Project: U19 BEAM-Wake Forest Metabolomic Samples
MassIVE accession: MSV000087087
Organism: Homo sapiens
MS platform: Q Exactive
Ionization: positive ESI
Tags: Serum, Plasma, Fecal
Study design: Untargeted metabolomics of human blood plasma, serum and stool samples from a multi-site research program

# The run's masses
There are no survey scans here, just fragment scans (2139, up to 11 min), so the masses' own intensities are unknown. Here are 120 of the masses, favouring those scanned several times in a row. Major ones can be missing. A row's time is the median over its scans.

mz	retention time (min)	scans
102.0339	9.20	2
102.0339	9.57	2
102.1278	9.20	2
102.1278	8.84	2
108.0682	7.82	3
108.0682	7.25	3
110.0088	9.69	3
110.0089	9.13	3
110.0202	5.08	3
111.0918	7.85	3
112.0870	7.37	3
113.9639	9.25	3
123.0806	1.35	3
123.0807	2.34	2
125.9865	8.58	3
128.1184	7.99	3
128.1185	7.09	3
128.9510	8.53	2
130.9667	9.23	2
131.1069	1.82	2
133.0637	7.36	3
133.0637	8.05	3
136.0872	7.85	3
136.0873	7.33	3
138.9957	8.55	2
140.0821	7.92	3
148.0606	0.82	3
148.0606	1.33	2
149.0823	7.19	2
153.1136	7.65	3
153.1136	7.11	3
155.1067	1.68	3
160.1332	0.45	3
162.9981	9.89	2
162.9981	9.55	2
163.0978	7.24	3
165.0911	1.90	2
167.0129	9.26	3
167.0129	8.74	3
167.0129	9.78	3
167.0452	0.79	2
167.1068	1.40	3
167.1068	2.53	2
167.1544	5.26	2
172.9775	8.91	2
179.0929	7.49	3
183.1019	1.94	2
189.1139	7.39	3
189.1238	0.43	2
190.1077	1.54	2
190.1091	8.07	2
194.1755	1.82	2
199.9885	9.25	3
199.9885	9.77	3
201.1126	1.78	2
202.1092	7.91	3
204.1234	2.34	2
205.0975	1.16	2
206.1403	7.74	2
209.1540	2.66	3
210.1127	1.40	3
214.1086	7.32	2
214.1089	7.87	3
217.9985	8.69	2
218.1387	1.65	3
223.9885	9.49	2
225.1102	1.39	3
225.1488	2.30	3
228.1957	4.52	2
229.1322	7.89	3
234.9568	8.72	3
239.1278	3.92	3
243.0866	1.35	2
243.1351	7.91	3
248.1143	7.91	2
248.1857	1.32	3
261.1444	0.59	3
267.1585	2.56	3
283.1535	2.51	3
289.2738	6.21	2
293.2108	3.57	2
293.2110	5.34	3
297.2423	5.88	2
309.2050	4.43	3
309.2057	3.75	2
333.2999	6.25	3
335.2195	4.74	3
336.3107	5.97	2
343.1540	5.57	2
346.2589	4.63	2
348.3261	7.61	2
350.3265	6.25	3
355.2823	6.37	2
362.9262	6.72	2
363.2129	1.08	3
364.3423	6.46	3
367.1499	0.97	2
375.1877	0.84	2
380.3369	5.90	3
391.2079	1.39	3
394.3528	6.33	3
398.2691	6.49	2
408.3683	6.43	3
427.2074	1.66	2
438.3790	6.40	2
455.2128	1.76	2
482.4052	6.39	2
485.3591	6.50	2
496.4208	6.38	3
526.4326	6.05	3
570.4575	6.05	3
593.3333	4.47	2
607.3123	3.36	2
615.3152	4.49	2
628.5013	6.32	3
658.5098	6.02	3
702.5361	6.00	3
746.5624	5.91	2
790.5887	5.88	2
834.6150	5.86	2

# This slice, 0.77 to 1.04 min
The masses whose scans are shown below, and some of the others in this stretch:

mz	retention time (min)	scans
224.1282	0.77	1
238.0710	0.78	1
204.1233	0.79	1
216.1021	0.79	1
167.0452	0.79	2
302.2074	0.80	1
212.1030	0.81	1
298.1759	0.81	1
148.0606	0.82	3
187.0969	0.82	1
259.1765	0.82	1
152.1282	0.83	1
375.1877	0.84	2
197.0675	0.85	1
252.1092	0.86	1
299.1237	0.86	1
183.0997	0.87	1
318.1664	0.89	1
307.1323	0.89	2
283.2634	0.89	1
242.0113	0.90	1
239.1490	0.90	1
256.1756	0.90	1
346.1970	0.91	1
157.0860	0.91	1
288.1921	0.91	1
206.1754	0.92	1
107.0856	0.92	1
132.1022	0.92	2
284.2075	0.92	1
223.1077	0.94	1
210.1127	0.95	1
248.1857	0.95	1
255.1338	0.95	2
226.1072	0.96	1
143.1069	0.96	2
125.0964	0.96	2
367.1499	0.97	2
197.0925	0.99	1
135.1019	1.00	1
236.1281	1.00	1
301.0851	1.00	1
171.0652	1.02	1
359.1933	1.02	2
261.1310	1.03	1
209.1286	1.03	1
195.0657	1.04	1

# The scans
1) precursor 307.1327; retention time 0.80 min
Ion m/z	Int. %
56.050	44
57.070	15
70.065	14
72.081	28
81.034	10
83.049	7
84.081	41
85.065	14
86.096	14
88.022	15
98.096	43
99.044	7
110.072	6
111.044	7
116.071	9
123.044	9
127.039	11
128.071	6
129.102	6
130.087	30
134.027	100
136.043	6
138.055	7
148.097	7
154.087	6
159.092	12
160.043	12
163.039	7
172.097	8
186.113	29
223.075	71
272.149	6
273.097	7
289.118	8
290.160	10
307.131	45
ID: C12H22N2O5S, [M+H]+: CCCCC(=O)NC(CCSCC(N)C(=O)O)C(=O)O or an isomer (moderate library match).
Assigned peaks: m/z 307.131 C12H23N2O5S+ precursor | m/z 223.075 C7H15N2O4S+ (loss of C5H8O) | m/z 186.113 C9H16NO3+ | m/z 172.097 C8H14NO3+ | m/z 160.043 C6H10NO2S+ | m/z 159.092 C10H11N2+ | m/z 154.087 C8H12NO2+ | m/z 136.043 C4H10NO2S+ | m/z 134.027 C4H8NO2S+ | m/z 130.087 C6H12NO2+ | m/z 129.102 C6H13N2O+ | m/z 127.039 C6H7O3+ | m/z 116.071 C5H10NO2+ | m/z 88.022 C3H6NS+ | m/z 86.096 C5H12N+ | m/z 85.065 C5H9O+ | m/z 84.081 C5H10N+ | m/z 81.034 C5H5O+ | m/z 72.081 C4H10N+ | m/z 70.065 C4H8N+ | m/z 57.070 C4H9+ | m/z 56.050 C3H6N+

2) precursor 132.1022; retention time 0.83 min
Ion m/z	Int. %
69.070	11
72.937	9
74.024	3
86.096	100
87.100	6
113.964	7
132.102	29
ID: Tentatively Isoleucine, CCC(C)C(N)C(=O)O or a related isomer (C6H13NO2, [M+H]+). Class: Carboxylic acids and derivatives.
Assigned peaks: m/z 132.102 C6H14NO2+ precursor | m/z 86.096 C5H12N+ (loss of CH2O2) | m/z 69.070 C5H9+ (loss of CH5NO2)

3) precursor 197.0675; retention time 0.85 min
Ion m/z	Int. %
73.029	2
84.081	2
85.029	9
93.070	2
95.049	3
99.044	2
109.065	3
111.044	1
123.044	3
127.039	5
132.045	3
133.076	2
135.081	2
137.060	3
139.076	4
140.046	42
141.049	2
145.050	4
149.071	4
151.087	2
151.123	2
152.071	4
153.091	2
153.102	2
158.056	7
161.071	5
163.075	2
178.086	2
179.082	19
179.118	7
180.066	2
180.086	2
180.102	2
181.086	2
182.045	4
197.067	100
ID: C7H9N4O3+; most likely C7H8N4O3 as [M+H]+. No structure assigned.
Candidates for C7H8N4O3 [M+H]+, with the chance of each: 1,7-dimethyluric acid, Cn1c(=O)[nH]c2[nH]c(=O)n(C)c2c1=O, p=21% | 1,9-dimethyluric acid, Cn1c(=O)[nH]c2c([nH]c(=O)n2C)c1=O, p=4% | 1,3-dimethyluric acid, Cn1c(=O)c2[nH]c(=O)[nH]c2n(C)c1=O, p=4% | none of these, p=71%
Assigned peaks: m/z 197.067 C7H9N4O3+ precursor | m/z 158.056 C5H8N3O3+ (loss of C2HN) | m/z 140.046 C5H6N3O2+ (loss of C2H3NO) | m/z 99.044 C5H7O2+ (loss of C2H2N4O) | m/z 85.029 C4H5O2+

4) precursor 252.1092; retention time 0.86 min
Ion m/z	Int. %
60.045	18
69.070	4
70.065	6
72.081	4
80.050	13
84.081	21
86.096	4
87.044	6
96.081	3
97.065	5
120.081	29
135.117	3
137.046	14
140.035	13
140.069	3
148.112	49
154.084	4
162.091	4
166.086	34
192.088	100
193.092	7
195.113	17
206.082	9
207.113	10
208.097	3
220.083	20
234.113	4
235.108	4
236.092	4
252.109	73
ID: Tentative composition C10H14N5O3+. The call may need more than this one scan.
Candidates for C10H13N5O3 [M+H]+, with the chance of each: Deoxyadenosine, Nc1ncnc2c1ncn2C1CC(O)C(CO)O1, p=33% | none of these, p=67%
Assigned peaks: m/z 252.109 C10H14N5O3+ precursor | m/z 220.083 C9H10N5O2+ (loss of CH4O) | m/z 192.088 C8H10N5O+ (loss of C2H4O2) | m/z 140.035 C6H6NO3+ | m/z 137.046 C5H5N4O+ | m/z 120.081 C8H10N+ | m/z 97.065 C6H9O+ | m/z 87.044 C4H7O2+ | m/z 84.081 C5H10N+ | m/z 80.050 C5H6N+ | m/z 72.081 C4H10N+ | m/z 70.065 C4H8N+ | m/z 69.070 C5H9+ | m/z 60.045 C2H6NO+

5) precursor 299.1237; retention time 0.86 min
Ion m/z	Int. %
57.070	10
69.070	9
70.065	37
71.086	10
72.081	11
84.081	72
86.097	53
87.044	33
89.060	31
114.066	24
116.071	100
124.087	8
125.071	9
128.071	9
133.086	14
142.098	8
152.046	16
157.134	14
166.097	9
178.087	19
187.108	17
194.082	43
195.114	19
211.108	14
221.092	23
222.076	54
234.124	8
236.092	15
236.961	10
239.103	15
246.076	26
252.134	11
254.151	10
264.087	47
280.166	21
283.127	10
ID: C13H19N2O6+; most likely C13H15NO6 as [M+NH4]+. No structure assigned.
Assigned peaks: m/z 264.087 C13H14NO5+ (loss of H2O + NH3) | m/z 246.076 C13H12NO4+ (loss of 2 H2O + NH3) | m/z 239.103 C11H15N2O4+ (loss of C2H4O2) | m/z 236.092 C12H14NO4+ (loss of CH5NO2) | m/z 222.076 C11H12NO4+ (loss of C2H7NO2) | m/z 221.092 C11H13N2O3+ (loss of C2H6O3) | m/z 211.108 C10H15N2O3+ (loss of C3H4O3) | m/z 195.114 C10H15N2O2+ | m/z 194.082 C10H12NO3+ | m/z 187.108 C8H15N2O3+ | m/z 178.087 C10H12NO2+ | m/z 133.086 C6H13O3+ | m/z 128.071 C6H10NO2+ | m/z 125.071 C6H9N2O+ | m/z 116.071 C5H10NO2+ | m/z 89.060 C4H9O2+ | m/z 87.044 C4H7O2+ | m/z 86.097 C5H12N+ | m/z 84.081 C5H10N+ | m/z 72.081 C4H10N+ | m/z 71.086 C5H11+ | m/z 70.065 C4H8N+ | m/z 69.070 C5H9+ | m/z 57.070 C4H9+

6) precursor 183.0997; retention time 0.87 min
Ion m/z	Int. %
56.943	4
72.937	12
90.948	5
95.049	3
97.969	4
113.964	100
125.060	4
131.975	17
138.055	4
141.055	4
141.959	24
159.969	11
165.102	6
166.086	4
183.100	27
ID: Reads as inorganic or metal-containing ion.

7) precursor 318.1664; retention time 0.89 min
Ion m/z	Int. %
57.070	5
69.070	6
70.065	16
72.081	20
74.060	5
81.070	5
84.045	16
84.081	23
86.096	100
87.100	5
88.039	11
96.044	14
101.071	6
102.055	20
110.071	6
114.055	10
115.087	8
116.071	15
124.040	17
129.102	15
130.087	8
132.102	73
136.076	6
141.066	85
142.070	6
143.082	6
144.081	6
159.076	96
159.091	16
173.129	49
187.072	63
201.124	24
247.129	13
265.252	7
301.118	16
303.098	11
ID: C13H24N3O6+; most likely C13H23N3O6 as [M+H]+. No structure assigned.
Assigned peaks: m/z 247.129 C10H19N2O5+ (loss of C3H5NO) | m/z 201.124 C9H17N2O3+ | m/z 187.072 C7H11N2O4+ | m/z 173.129 C8H17N2O2+ | m/z 159.091 C10H11N2+ | m/z 159.076 C6H11N2O3+ | m/z 144.081 C10H10N+ | m/z 143.082 C6H11N2O2+ | m/z 141.066 C6H9N2O2+ | m/z 136.076 C8H10NO+ | m/z 132.102 C6H14NO2+ | m/z 130.087 C6H12NO2+ | m/z 129.102 C6H13N2O+ | m/z 124.040 C6H6NO2+ | m/z 116.071 C5H10NO2+ | m/z 115.087 C5H11N2O+ | m/z 114.055 C5H8NO2+ | m/z 110.071 C5H8N3+ | m/z 102.055 C4H8NO2+ | m/z 101.071 C4H9N2O+ | m/z 96.044 C5H6NO+ | m/z 88.039 C3H6NO2+ | m/z 86.096 C5H12N+ | m/z 84.081 C5H10N+ | m/z 84.045 C4H6NO+ | m/z 81.070 C6H9+ | m/z 74.060 C3H8NO+ | m/z 72.081 C4H10N+ | m/z 70.065 C4H8N+ | m/z 69.070 C5H9+ | m/z 57.070 C4H9+

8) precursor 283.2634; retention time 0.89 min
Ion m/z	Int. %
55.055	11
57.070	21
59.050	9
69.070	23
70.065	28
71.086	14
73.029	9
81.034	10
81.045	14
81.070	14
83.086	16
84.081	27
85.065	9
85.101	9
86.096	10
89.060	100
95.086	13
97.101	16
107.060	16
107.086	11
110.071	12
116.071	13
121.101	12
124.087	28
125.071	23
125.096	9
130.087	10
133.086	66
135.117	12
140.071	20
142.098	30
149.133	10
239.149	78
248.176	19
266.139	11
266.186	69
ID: Low-mass fragments fit 125.096 C8H13O+, 97.101 C7H13+, 95.086 C7H11+, 89.060 C4H9O2+, 85.101 C6H13+, 85.065 C5H9O+, 83.086 C6H11+, 81.070 C6H9+, 81.045 C4H5N2+, 81.034 C5H5O+, 73.029 C3H5O2+, 71.086 C5H11+, 70.065 C4H8N+, 69.070 C5H9+, 59.050 C3H7O+, 57.070 C4H9+, 55.055 C4H7+. Often a marker: 89.060 (polyethylene glycol unit), 70.065 (proline immonium); isomers are possible.

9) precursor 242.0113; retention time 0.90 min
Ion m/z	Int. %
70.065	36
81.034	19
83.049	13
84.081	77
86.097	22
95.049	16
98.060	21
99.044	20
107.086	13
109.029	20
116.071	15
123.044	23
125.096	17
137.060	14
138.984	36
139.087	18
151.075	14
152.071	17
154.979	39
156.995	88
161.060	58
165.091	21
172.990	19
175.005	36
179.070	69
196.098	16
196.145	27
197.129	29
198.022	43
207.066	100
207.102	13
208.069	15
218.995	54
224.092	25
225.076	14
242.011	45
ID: Likely iron adduct ion: FeC8H12NO4+. A better scan would help confirm this.

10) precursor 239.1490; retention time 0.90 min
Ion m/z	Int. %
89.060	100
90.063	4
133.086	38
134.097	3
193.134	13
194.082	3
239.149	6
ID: Likely pentaethylene glycol, OCCOCCOCCOCCOCCO (C10H22O6, [M+H]+). Class: Organooxygen compounds.
Candidates for C10H22O6 [M+H]+, with the chance of each: pentaethylene glycol, OCCOCCOCCOCCOCCO, p=81% | none of these, p=19%
Assigned peaks: m/z 239.149 C10H23O6+ precursor | m/z 133.086 C6H13O3+ (piece *CCOCCOCCO) | m/z 89.060 C4H9O2+ (piece *CCOCCO)

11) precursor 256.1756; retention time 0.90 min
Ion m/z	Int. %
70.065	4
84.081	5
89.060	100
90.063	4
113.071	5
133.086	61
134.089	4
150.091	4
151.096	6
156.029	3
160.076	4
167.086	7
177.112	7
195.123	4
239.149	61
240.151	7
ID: Likely pentaethylene glycol, OCCOCCOCCOCCOCCO (C10H22O6, [M+NH4]+). Class: Organooxygen compounds.
Candidates for C10H22O6 [M+NH4]+, with the chance of each: pentaethylene glycol, OCCOCCOCCOCCOCCO, p=89% | none of these, p=11%
Assigned peaks: m/z 239.149 C10H23O6+ (loss of NH3) | m/z 177.112 C8H17O4+ (piece *CCOCCOCCOCCO) | m/z 151.096 C6H15O4+ (piece *OCCOCCOCCO) | m/z 133.086 C6H13O3+ (piece *CCOCCOCCO) | m/z 89.060 C4H9O2+ (piece *CCOCCO)

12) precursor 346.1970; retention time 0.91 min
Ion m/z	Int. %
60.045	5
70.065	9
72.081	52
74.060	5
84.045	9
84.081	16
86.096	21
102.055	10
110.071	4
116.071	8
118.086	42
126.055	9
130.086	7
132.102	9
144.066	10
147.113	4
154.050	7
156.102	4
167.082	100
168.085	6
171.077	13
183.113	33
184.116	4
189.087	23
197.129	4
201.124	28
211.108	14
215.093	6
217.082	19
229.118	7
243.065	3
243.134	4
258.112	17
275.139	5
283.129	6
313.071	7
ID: Tentatively Glu-Val-Val, CC(C)C(NC(=O)C(NC(=O)C(N)CCC(=O)O)C(C)C)C(=O)O or a related isomer (C15H27N3O6, [M+H]+). Class: Polypeptides.
Candidates for C15H27N3O6 [M+H]+, with the chance of each: Glu-Val-Val, CC(C)C(NC(=O)C(NC(=O)C(N)CCC(=O)O)C(C)C)C(=O)O, p=41% | none of these, p=59%
Assigned peaks: m/z 283.129 C13H19N2O5+ | m/z 275.139 C15H19N2O3+ | m/z 243.134 C11H19N2O4+ | m/z 229.118 C10H17N2O4+ | m/z 217.082 C8H13N2O5+ | m/z 211.108 C10H15N2O3+ | m/z 201.124 C9H17N2O3+ | m/z 189.087 C7H13N2O4+ | m/z 183.113 C9H15N2O2+ | m/z 171.077 C7H11N2O3+ | m/z 167.082 C8H11N2O2+ | m/z 154.050 C7H8NO3+ | m/z 144.066 C6H10NO3+ | m/z 132.102 C6H14NO2+ | m/z 130.086 C6H12NO2+ | m/z 126.055 C6H8NO2+ | m/z 118.086 C5H12NO2+ | m/z 116.071 C5H10NO2+ | m/z 110.071 C5H8N3+ | m/z 102.055 C4H8NO2+ | m/z 86.096 C5H12N+ | m/z 84.081 C5H10N+ | m/z 84.045 C4H6NO+ | m/z 74.060 C3H8NO+ | m/z 72.081 C4H10N+ | m/z 70.065 C4H8N+ | m/z 60.045 C2H6NO+

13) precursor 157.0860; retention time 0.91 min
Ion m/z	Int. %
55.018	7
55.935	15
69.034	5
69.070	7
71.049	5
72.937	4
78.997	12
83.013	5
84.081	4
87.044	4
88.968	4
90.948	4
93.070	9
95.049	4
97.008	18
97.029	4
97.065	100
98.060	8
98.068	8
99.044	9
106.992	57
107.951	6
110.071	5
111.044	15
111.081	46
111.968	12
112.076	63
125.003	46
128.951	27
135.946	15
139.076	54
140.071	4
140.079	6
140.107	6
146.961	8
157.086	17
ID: C8H13O3+; most likely C8H12O3 as [M+H]+. No structure assigned. Much of the strong signal is not assigned to this ion.

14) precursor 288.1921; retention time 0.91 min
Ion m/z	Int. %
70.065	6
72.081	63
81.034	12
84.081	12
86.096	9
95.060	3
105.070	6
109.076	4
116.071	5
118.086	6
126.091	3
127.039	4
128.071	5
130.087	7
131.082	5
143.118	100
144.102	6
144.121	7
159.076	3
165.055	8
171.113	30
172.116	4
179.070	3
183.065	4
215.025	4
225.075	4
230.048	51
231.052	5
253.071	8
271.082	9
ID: Tentatively Ala-Val-Val, CC(N)C(=O)NC(C(=O)NC(C(=O)O)C(C)C)C(C)C or a related isomer (C13H25N3O4, [M+H]+).
Assigned peaks: m/z 171.113 C8H15N2O2+ | m/z 144.102 C7H14NO2+ | m/z 143.118 C7H15N2O+ | m/z 131.082 C5H11N2O2+ | m/z 130.087 C6H12NO2+ | m/z 128.071 C6H10NO2+ | m/z 118.086 C5H12NO2+ | m/z 116.071 C5H10NO2+ | m/z 105.070 C8H9+ | m/z 86.096 C5H12N+ | m/z 84.081 C5H10N+ | m/z 81.034 C5H5O+ | m/z 72.081 C4H10N+ | m/z 70.065 C4H8N+

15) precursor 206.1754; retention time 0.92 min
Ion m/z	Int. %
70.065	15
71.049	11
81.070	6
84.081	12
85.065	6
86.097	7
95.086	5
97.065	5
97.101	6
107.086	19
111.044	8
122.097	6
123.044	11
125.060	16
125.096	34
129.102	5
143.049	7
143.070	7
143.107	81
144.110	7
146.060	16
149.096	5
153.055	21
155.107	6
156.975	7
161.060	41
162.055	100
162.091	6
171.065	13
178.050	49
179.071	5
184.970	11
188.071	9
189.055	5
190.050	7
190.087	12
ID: C10H24NO3+; most likely C10H20O3 as [M+NH4]+. No structure assigned.

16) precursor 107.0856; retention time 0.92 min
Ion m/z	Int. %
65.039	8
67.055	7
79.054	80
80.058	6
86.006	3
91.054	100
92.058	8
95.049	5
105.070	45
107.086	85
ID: The ion is C8H11+. Possibly formed in the source.
Assigned peaks: m/z 107.086 C8H11+ precursor | m/z 91.054 C7H7+ (loss of CH4) | m/z 79.054 C6H7+ (loss of C2H4) | m/z 67.055 C5H7+ (loss of C3H4) | m/z 65.039 C5H5+ (loss of C3H6)

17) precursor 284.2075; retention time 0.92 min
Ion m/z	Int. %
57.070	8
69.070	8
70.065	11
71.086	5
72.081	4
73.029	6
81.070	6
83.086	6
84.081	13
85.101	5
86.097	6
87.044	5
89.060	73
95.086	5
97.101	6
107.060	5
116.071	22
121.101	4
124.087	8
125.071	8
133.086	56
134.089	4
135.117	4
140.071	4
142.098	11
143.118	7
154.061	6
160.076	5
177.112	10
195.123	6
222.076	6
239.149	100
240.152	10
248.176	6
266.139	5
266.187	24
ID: Tentative composition C12H30NO6+.
Assigned peaks: m/z 239.149 C10H23O6+ (loss of C2H7N) | m/z 195.123 C8H19O5+ (loss of C4H11NO) | m/z 135.117 C10H15+ | m/z 133.086 C6H13O3+ | m/z 121.101 C9H13+ | m/z 97.101 C7H13+ | m/z 95.086 C7H11+ | m/z 89.060 C4H9O2+ | m/z 87.044 C4H7O2+ | m/z 85.101 C6H13+ | m/z 83.086 C6H11+ | m/z 81.070 C6H9+ | m/z 73.029 C3H5O2+ | m/z 71.086 C5H11+ | m/z 69.070 C5H9+ | m/z 57.070 C4H9+

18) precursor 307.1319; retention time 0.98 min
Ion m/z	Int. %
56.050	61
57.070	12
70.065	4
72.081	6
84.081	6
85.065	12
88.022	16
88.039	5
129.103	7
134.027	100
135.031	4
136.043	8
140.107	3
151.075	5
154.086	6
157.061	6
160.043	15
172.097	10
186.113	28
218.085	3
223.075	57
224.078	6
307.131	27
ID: [M+H]+ of C12H22N2O5S; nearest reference CCCCC(=O)NC(CCSCC(N)C(=O)O)C(=O)O, or a close isomer.
Assigned peaks: m/z 307.131 C12H23N2O5S+ precursor | m/z 223.075 C7H15N2O4S+ (loss of C5H8O) | m/z 186.113 C9H16NO3+ | m/z 172.097 C8H14NO3+ | m/z 160.043 C6H10NO2S+ | m/z 154.086 C8H12NO2+ | m/z 151.075 C9H11O2+ | m/z 136.043 C4H10NO2S+ | m/z 134.027 C4H8NO2S+ | m/z 129.103 C6H13N2O+ | m/z 88.039 C3H6NO2+ | m/z 88.022 C3H6NS+ | m/z 85.065 C5H9O+ | m/z 84.081 C5H10N+ | m/z 72.081 C4H10N+ | m/z 70.065 C4H8N+ | m/z 57.070 C4H9+ | m/z 56.050 C3H6N+

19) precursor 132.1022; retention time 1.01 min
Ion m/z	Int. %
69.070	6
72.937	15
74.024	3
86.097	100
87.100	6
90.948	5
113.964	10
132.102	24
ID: C6H14NO2+; most likely C6H13NO2 as [M+H]+. No structure assigned. Class: Carboxylic acids and derivatives.
Candidates for C6H13NO2 [M+H]+, with the chance of each: Leucine, CC(C)CC(N)C(=O)O, p=11% | Isoleucine, CCC(C)C(N)C(=O)O, p=11% | Norleucine, CCCCC(N)C(=O)O, p=5% | none of these, p=73%
Assigned peaks: m/z 132.102 C6H14NO2+ precursor | m/z 86.097 C5H12N+ (loss of CH2O2) | m/z 69.070 C5H9+ (loss of CH5NO2)

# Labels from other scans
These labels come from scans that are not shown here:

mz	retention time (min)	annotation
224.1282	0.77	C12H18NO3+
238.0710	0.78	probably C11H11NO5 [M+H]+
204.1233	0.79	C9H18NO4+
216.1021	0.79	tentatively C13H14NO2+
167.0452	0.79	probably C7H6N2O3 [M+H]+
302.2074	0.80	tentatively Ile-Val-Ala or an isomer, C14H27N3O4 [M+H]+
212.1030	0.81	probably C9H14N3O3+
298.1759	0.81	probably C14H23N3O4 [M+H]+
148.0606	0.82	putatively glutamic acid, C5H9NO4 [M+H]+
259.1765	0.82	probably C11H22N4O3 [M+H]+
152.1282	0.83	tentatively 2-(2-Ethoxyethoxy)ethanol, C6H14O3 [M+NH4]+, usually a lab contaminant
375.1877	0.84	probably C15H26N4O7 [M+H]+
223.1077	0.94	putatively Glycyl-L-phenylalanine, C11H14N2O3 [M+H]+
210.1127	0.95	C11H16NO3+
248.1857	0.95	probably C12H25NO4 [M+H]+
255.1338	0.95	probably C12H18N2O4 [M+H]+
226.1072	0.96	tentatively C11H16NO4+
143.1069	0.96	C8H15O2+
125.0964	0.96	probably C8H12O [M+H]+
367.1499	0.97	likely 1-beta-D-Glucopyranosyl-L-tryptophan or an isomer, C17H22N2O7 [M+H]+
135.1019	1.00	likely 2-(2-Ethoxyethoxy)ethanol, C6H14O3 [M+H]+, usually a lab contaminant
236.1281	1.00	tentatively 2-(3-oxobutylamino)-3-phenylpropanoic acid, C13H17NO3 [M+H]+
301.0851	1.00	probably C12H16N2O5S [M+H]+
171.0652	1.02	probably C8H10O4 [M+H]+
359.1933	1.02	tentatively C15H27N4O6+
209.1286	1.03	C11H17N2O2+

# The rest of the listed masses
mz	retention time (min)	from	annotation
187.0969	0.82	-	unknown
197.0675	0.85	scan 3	probably C7H8N4O3 [M+H]+
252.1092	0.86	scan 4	tentatively C10H14N5O3+
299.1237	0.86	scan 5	probably C13H15NO6 [M+NH4]+
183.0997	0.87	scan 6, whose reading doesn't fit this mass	unknown
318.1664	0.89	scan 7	probably C13H23N3O6 [M+H]+
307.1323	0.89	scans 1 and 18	tentatively CCCCC(=O)NC(CCSCC(N)C(=O)O)C(=O)O or an isomer, C12H22N2O5S [M+H]+
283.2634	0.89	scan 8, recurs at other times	unknown (perhaps background, or a peak's tail)
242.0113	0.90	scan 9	probably an iron adduct ion
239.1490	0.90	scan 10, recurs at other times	likely pentaethylene glycol, C10H22O6 [M+H]+, usually a lab contaminant (perhaps background, or a peak's tail)
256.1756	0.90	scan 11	likely pentaethylene glycol, C10H22O6 [M+NH4]+, usually a lab contaminant
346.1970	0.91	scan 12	tentatively Glu-Val-Val or an isomer, C15H27N3O6 [M+H]+
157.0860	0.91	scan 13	probably C8H12O3 [M+H]+ (the spectrum may be mixed)
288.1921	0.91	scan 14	tentatively Ala-Val-Val or an isomer, C13H25N3O4 [M+H]+
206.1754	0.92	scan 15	probably C10H20O3 [M+NH4]+
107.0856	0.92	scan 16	C8H11+
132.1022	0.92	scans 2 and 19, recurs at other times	tentatively Isoleucine or an isomer, C6H13NO2 [M+H]+ (perhaps background, or a peak's tail)
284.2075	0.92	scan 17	tentatively C12H30NO6+
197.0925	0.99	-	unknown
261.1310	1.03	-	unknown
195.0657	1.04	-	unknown